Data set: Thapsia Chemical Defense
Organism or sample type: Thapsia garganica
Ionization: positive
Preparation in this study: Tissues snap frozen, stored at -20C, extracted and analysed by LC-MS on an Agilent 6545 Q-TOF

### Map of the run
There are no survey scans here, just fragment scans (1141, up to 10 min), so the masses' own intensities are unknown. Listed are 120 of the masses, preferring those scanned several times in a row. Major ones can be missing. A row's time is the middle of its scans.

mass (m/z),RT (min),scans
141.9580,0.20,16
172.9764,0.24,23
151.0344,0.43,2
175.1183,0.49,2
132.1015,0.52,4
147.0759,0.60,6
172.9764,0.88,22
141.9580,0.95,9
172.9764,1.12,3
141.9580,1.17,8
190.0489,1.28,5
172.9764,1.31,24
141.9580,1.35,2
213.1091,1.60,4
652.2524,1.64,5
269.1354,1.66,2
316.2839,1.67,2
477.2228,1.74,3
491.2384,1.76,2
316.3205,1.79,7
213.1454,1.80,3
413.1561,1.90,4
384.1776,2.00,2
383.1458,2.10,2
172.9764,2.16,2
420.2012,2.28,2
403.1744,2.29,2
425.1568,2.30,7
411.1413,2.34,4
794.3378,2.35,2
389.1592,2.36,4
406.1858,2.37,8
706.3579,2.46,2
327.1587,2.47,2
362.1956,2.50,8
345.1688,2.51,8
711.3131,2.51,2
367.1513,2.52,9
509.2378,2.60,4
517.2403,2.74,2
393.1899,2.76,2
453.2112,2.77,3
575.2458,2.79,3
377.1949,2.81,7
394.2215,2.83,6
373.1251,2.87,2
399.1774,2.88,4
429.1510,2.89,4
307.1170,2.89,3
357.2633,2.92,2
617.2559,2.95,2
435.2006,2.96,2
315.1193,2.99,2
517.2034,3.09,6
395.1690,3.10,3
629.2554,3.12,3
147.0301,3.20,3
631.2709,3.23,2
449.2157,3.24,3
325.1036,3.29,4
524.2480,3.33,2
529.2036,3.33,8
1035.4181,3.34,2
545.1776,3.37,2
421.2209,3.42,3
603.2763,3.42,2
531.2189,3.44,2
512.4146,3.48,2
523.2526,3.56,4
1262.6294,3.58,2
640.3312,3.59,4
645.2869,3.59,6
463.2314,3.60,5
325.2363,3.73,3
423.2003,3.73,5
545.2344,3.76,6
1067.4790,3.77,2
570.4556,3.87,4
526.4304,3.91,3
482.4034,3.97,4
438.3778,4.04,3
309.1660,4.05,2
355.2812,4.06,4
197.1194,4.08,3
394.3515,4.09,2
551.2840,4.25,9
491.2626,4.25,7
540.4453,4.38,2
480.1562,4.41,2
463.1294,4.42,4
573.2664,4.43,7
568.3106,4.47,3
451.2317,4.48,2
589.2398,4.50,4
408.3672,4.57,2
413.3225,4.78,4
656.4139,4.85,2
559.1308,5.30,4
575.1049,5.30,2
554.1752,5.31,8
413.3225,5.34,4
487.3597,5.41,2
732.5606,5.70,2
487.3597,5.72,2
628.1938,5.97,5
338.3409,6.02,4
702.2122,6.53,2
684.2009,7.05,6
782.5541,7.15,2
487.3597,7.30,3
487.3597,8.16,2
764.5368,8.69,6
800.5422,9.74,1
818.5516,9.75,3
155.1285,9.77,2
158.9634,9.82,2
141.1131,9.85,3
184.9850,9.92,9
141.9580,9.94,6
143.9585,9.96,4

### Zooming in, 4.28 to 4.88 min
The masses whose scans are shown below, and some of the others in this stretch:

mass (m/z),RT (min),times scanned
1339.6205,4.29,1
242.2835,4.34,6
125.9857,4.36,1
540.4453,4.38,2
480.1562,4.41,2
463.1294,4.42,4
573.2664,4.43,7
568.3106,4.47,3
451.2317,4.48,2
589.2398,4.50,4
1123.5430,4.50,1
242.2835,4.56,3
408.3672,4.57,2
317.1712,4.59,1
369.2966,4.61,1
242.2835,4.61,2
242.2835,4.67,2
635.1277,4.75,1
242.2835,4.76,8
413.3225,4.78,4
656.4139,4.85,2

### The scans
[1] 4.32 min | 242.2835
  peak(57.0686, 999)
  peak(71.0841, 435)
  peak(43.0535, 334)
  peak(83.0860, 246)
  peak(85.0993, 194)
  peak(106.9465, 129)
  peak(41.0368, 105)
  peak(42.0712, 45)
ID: The ion is C16H36N+. (p = 1.00).
Fragment ions:
m/z 83.0860 C6H11+
m/z 71.0841 C5H11+ loss of C11H25N
m/z 57.0686 C4H9+ loss of C12H27N
m/z 43.0535 C3H7+ loss of C13H29N

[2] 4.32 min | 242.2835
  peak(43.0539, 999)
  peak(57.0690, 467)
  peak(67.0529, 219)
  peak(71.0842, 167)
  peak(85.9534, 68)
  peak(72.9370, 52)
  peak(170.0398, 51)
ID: The ion is C16H36N+. (p = 1.00).
Fragment ions:
m/z 71.0842 C5H11+ loss of C11H25N
m/z 57.0690 C4H9+ loss of C12H27N
m/z 43.0539 C3H7+ loss of C13H29N

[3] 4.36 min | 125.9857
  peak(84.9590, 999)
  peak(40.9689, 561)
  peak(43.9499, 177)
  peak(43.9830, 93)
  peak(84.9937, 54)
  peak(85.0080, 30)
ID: Reads as inorganic or metal-containing ion. A better scan would help confirm this. (p = 0.58)

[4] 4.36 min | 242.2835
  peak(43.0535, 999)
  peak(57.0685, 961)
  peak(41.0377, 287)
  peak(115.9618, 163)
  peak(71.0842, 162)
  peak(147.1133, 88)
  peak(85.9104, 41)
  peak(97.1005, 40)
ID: The ion is C16H36N+. (p = 1.00).
Fragment ions:
m/z 97.1005 C7H13+
m/z 71.0842 C5H11+ loss of C11H25N
m/z 57.0685 C4H9+ loss of C12H27N
m/z 43.0535 C3H7+ loss of C13H29N
m/z 41.0377 C3H5+

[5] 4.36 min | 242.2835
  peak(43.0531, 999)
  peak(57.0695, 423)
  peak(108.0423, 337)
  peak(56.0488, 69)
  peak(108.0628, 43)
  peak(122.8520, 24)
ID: The ion is C16H36N+. (p = 1.00). Class: Organonitrogen compounds.
Fragment ions:
m/z 57.0695 C4H9+ loss of C12H27N
m/z 43.0531 C3H7+ loss of C13H29N

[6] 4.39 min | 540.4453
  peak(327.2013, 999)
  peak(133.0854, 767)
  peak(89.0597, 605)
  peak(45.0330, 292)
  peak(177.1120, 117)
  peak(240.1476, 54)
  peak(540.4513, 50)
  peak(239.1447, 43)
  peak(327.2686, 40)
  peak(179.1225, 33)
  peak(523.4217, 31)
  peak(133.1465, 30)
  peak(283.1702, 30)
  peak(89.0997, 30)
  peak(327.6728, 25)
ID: Tentatively CCCCCCCCCCCCCCOCCOCCOCCOCCOCCOCCOCCO or a related isomer (C28H58O8, [M+NH4]+). (p = 0.58). Class: Organooxygen compounds.
Fragment ions:
m/z 540.4513 precursor
m/z 327.2013 C14H31O8+
m/z 45.0330 C2H5O+

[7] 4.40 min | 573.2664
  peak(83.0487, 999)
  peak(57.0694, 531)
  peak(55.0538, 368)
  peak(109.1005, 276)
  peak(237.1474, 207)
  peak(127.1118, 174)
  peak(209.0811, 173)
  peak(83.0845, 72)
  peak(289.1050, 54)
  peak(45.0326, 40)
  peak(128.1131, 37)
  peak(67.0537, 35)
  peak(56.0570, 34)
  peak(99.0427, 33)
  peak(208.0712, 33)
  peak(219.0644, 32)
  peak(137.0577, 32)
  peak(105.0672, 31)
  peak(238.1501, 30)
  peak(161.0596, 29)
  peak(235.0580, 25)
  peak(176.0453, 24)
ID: Likely Neohelmanthicin B, CC=C(C)C(=O)OC(c1cc(OC)c2c(c1)OCO2)C(C)OC(=O)C(C)(O)C(C)OC(=O)CCCCCCC (C29H42O10, [M+Na]+). (p = 0.75).
Ranked candidates for C29H42O10 [M+Na]+:
Neohelmanthicin B, CC=C(C)C(=O)OC(c1cc(OC)c2c(c1)OCO2)C(C)OC(=O)C(C)(O)C(C)OC(=O)CCCCCCC: 0.75
other: 0.25
Fragment ions:
m/z 237.1474 C14H21O3+
m/z 209.0811 C11H13O4+
m/z 127.1118 C8H15O+ (*C(=O)CCCCCCC)
m/z 109.1005 C8H13+
m/z 83.0845 C6H11+
m/z 83.0487 C5H7O+ (*C(=O)C(C)=CC)
m/z 57.0694 C4H9+
m/z 55.0538 C4H7+

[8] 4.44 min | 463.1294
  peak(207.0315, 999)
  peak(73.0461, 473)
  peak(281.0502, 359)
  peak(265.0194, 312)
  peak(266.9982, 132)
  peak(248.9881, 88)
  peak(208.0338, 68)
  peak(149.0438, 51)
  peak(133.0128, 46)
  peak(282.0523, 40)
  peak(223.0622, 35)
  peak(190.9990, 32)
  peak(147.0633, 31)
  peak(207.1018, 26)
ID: Reads as siloxane background ion. (p = 0.95)

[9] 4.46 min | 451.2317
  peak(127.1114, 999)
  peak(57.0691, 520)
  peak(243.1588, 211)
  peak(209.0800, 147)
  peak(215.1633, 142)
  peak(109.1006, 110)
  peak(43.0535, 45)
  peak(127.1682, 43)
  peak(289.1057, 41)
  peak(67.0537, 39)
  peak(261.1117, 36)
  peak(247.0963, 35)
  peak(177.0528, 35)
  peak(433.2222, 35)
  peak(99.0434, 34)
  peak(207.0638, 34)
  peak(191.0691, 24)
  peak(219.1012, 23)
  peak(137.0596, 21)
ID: Formula candidates: C24H35O8+, score 0.82. Top candidate: [M+H]+ of C24H34O8. If C24H35O8+: assigned product ions: 289.1057 C16H17O5+, 243.1588 C13H23O4+, 215.1633 C12H23O3+, 209.0800 C11H13O4+, 127.1114 C8H15O+, 109.1006 C8H13+, 57.0691 C4H9+, 43.0535 C3H7+.

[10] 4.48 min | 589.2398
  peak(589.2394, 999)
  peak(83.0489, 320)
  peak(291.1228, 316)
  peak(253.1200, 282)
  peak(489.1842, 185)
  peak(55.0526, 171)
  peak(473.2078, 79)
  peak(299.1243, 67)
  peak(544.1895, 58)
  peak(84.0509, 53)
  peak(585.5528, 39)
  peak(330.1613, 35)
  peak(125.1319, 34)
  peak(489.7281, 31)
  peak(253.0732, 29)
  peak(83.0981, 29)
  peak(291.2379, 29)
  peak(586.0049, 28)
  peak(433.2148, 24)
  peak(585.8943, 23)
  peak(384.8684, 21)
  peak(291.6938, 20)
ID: Comes out with scan 7, and the two masses fit one molecule, C29H42O10, as [M+Na]+ there and [M+K]+ here. [M+K]+ of C29H42O10; best candidate, uncertain: Neohelmanthicin B, CC=C(C)C(=O)OC(c1cc(OC)c2c(c1)OCO2)C(C)OC(=O)C(C)(O)C(C)OC(=O)CCCCCCC. (p = 0.52).
Ranked candidates for C29H42O10 [M+K]+:
Neohelmanthicin B, CC=C(C)C(=O)OC(c1cc(OC)c2c(c1)OCO2)C(C)OC(=O)C(C)(O)C(C)OC(=O)CCCCCCC: 0.52
other: 0.48
Fragment ions:
m/z 589.2394 precursor
m/z 489.1842 C24H34KO8+ loss of C5H8O2
m/z 473.2078 C28H34KO4+
m/z 433.2148 C26H34KO3+ loss of C3H8O7
m/z 299.1243 C13H24KO5+
m/z 291.1228 C16H19O5+
m/z 125.1319 C9H17+
m/z 83.0489 C5H7O+

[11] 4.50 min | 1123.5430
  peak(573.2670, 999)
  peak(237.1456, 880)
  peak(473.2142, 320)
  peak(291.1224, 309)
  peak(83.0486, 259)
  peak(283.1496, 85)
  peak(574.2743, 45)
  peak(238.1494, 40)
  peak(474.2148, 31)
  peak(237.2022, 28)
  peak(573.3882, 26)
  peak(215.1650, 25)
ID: Comes out with scan 7, and the two masses fit one molecule, C29H42O10, as [M+Na]+ there and [2M+Na]+ here. That would make the ion C58H84NaO20+.
Fragment ions:
m/z 291.1224 C16H19O5+
m/z 283.1496 C13H24NaO5+
m/z 237.1456 C12H22NaO3+
m/z 83.0486 C5H7O+

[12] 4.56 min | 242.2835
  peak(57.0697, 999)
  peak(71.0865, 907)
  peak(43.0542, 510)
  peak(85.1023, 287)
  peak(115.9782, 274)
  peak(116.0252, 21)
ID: The ion is C16H36N+. (p = 1.00).
Fragment ions:
m/z 71.0865 C5H11+ loss of C11H25N
m/z 57.0697 C4H9+ loss of C12H27N
m/z 43.0542 C3H7+ loss of C13H29N

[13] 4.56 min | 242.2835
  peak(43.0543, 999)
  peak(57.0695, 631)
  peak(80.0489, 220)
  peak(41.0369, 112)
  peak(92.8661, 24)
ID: The ion is C16H36N+. (p = 1.00). Class: Organonitrogen compounds.
Fragment ions:
m/z 57.0695 C4H9+ loss of C12H27N
m/z 43.0543 C3H7+ loss of C13H29N

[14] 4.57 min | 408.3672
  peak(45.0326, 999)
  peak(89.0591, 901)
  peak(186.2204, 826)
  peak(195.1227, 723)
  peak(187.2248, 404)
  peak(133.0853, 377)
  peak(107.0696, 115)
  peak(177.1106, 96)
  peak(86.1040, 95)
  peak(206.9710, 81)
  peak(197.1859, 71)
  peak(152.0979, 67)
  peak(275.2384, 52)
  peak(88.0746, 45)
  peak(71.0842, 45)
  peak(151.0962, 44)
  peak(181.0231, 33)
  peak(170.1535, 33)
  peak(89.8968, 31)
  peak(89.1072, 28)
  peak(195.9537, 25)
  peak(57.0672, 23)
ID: The ion is C22H50NO5+. (p = 0.97). Class: Organooxygen compounds. A better scan would help confirm this.
Fragment ions:
m/z 195.1227 C8H19O5+
m/z 186.2204 C12H28N+
m/z 151.0962 C6H15O4+
m/z 107.0696 C4H11O3+
m/z 71.0842 C5H11+
m/z 45.0326 C2H5O+

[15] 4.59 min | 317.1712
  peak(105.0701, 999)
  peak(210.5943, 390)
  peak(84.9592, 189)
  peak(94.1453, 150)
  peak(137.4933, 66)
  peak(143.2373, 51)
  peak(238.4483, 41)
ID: Tentative composition C17H26NaO4+. A better scan would help confirm this. (p = 0.85).
Ranked candidates for C17H26O4 [M+Na]+:
C=CC(C)(O)CCC1=C(C)C(=O)CC(OC(C)=O)C1(C)C: 0.08
desacetylplectranthone, CC(=O)OC1C(C(C)C)CCC2(CO)CC(=O)C=C(C)C12: 0.03
other: 0.89
Fragment ions:
m/z 105.0701 C8H9+

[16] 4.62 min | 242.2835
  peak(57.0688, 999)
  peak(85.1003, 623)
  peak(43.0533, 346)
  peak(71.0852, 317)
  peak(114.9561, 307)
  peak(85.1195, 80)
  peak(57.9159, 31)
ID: The ion is C16H36N+. (p = 1.00).
Fragment ions:
m/z 85.1003 C6H13+ loss of C10H23N
m/z 71.0852 C5H11+ loss of C11H25N
m/z 57.0688 C4H9+ loss of C12H27N
m/z 43.0533 C3H7+ loss of C13H29N

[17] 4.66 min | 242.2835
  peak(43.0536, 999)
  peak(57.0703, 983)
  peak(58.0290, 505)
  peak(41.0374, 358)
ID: The ion is C16H36N+. (p = 1.00).
Fragment ions:
m/z 57.0703 C4H9+ loss of C12H27N
m/z 43.0536 C3H7+ loss of C13H29N
m/z 41.0374 C3H5+

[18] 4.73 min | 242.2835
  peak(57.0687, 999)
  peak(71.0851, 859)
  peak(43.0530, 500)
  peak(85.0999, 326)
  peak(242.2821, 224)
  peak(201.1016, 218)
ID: The ion is C16H36N+. (p = 1.00).
Fragment ions:
m/z 242.2821 precursor
m/z 85.0999 C6H13+ loss of C10H23N
m/z 71.0851 C5H11+ loss of C11H25N
m/z 57.0687 C4H9+ loss of C12H27N
m/z 43.0530 C3H7+ loss of C13H29N

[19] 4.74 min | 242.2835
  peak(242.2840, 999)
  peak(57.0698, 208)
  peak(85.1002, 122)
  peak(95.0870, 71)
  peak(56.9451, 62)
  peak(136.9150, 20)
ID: The ion is C16H36N+. (p = 1.00). Class: Organonitrogen compounds.
Fragment ions:
m/z 242.2840 precursor
m/z 85.1002 C6H13+ loss of C10H23N
m/z 57.0698 C4H9+ loss of C12H27N

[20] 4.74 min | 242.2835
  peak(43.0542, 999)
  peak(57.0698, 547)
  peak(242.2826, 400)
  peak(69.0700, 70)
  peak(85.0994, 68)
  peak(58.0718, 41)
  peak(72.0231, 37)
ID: The ion is C16H36N+. (p = 1.00).
Fragment ions:
m/z 242.2826 precursor
m/z 69.0700 C5H9+
m/z 57.0698 C4H9+ loss of C12H27N
m/z 43.0542 C3H7+ loss of C13H29N

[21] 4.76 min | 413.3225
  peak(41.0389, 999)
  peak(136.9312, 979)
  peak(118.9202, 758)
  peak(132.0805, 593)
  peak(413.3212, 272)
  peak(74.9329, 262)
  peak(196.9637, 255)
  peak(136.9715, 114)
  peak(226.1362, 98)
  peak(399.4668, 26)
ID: Tentative composition C22H46NaO5+. A better scan would help confirm this. Some main peaks are unassigned, so the spectrum may be mixed.

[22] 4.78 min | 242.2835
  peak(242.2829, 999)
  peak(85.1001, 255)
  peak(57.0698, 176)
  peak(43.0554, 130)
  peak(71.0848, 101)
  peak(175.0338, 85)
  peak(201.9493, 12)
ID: The ion is C16H36N+. (p = 1.00). Class: Organonitrogen compounds.
Fragment ions:
m/z 242.2829 precursor
m/z 85.1001 C6H13+ loss of C10H23N
m/z 71.0848 C5H11+ loss of C11H25N
m/z 57.0698 C4H9+ loss of C12H27N

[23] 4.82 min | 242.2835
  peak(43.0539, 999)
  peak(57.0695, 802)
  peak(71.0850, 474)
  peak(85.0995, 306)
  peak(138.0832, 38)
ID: The ion is C16H36N+. (p = 1.00). Class: Organonitrogen compounds.
Fragment ions:
m/z 71.0850 C5H11+ loss of C11H25N
m/z 57.0695 C4H9+ loss of C12H27N
m/z 43.0539 C3H7+ loss of C13H29N

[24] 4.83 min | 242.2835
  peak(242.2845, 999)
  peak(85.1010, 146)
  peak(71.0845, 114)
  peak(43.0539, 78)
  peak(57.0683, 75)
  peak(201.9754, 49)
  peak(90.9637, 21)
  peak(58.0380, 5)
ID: The ion is C16H36N+. (p = 1.00).
Fragment ions:
m/z 242.2845 precursor
m/z 85.1010 C6H13+ loss of C10H23N
m/z 71.0845 C5H11+ loss of C11H25N
m/z 43.0539 C3H7+ loss of C13H29N

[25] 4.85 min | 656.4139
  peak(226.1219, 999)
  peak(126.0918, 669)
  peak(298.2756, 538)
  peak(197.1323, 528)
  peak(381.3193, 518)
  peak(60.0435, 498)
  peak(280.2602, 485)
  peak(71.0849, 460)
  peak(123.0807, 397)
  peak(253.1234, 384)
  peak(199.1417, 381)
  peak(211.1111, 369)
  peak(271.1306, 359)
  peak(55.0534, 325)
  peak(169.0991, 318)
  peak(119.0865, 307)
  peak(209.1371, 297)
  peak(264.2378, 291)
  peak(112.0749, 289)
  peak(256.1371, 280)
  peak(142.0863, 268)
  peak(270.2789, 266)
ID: By mass alone: 142.0863 C7H12NO2+, 126.0918 C7H12NO+, 123.0807 C8H11O+, 71.0849 C5H11+, 60.0435 C2H6NO+, 55.0534 C4H7+.

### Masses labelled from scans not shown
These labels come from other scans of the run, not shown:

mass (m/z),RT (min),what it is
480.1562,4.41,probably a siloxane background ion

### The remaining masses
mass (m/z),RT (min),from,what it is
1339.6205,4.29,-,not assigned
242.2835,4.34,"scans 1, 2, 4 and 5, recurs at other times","C16H36N+ (perhaps background, or a peak's tail)"
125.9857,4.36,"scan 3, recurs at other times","probably an inorganic or metal-containing ion (perhaps background, or a peak's tail)"
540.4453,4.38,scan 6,"tentatively CCCCCCCCCCCCCCOCCOCCOCCOCCOCCOCCOCCO or an isomer, C28H58O8 [M+NH4]+, usually a lab contaminant"
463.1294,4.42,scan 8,probably a siloxane background ion
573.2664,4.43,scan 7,"likely Neohelmanthicin B, C29H42O10 [M+Na]+"
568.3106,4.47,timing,probably [M+NH4]+ of the molecule that gives 573.2664 (likely Neohelmanthicin B)
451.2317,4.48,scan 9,not assigned
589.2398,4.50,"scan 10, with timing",probably [M+K]+ of the molecule that gives 573.2664 (likely Neohelmanthicin B)
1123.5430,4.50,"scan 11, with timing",probably [2M+Na]+ of the molecule that gives 573.2664 (likely Neohelmanthicin B)
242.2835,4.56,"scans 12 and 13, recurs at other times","C16H36N+ (perhaps background, or a peak's tail)"
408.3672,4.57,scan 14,probably C22H50NO5+
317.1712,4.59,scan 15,tentatively C17H26NaO4+
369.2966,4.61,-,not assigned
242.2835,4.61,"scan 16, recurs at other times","C16H36N+ (perhaps background, or a peak's tail)"
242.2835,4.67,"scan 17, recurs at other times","C16H36N+ (perhaps background, or a peak's tail)"
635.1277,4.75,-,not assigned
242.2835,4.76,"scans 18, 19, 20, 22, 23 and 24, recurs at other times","C16H36N+ (perhaps background, or a peak's tail)"
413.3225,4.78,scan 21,tentatively C22H46NaO5+ (the spectrum may be mixed)
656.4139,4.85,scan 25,not assigned

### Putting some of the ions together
- At 4.43 min, 4 masses probably come from one molecule, likely Neohelmanthicin B (C29H42O10): 573.2664 [M+Na]+, 568.3106 [M+NH4]+, 589.2398 [M+K]+ and 1123.5430 [2M+Na]+.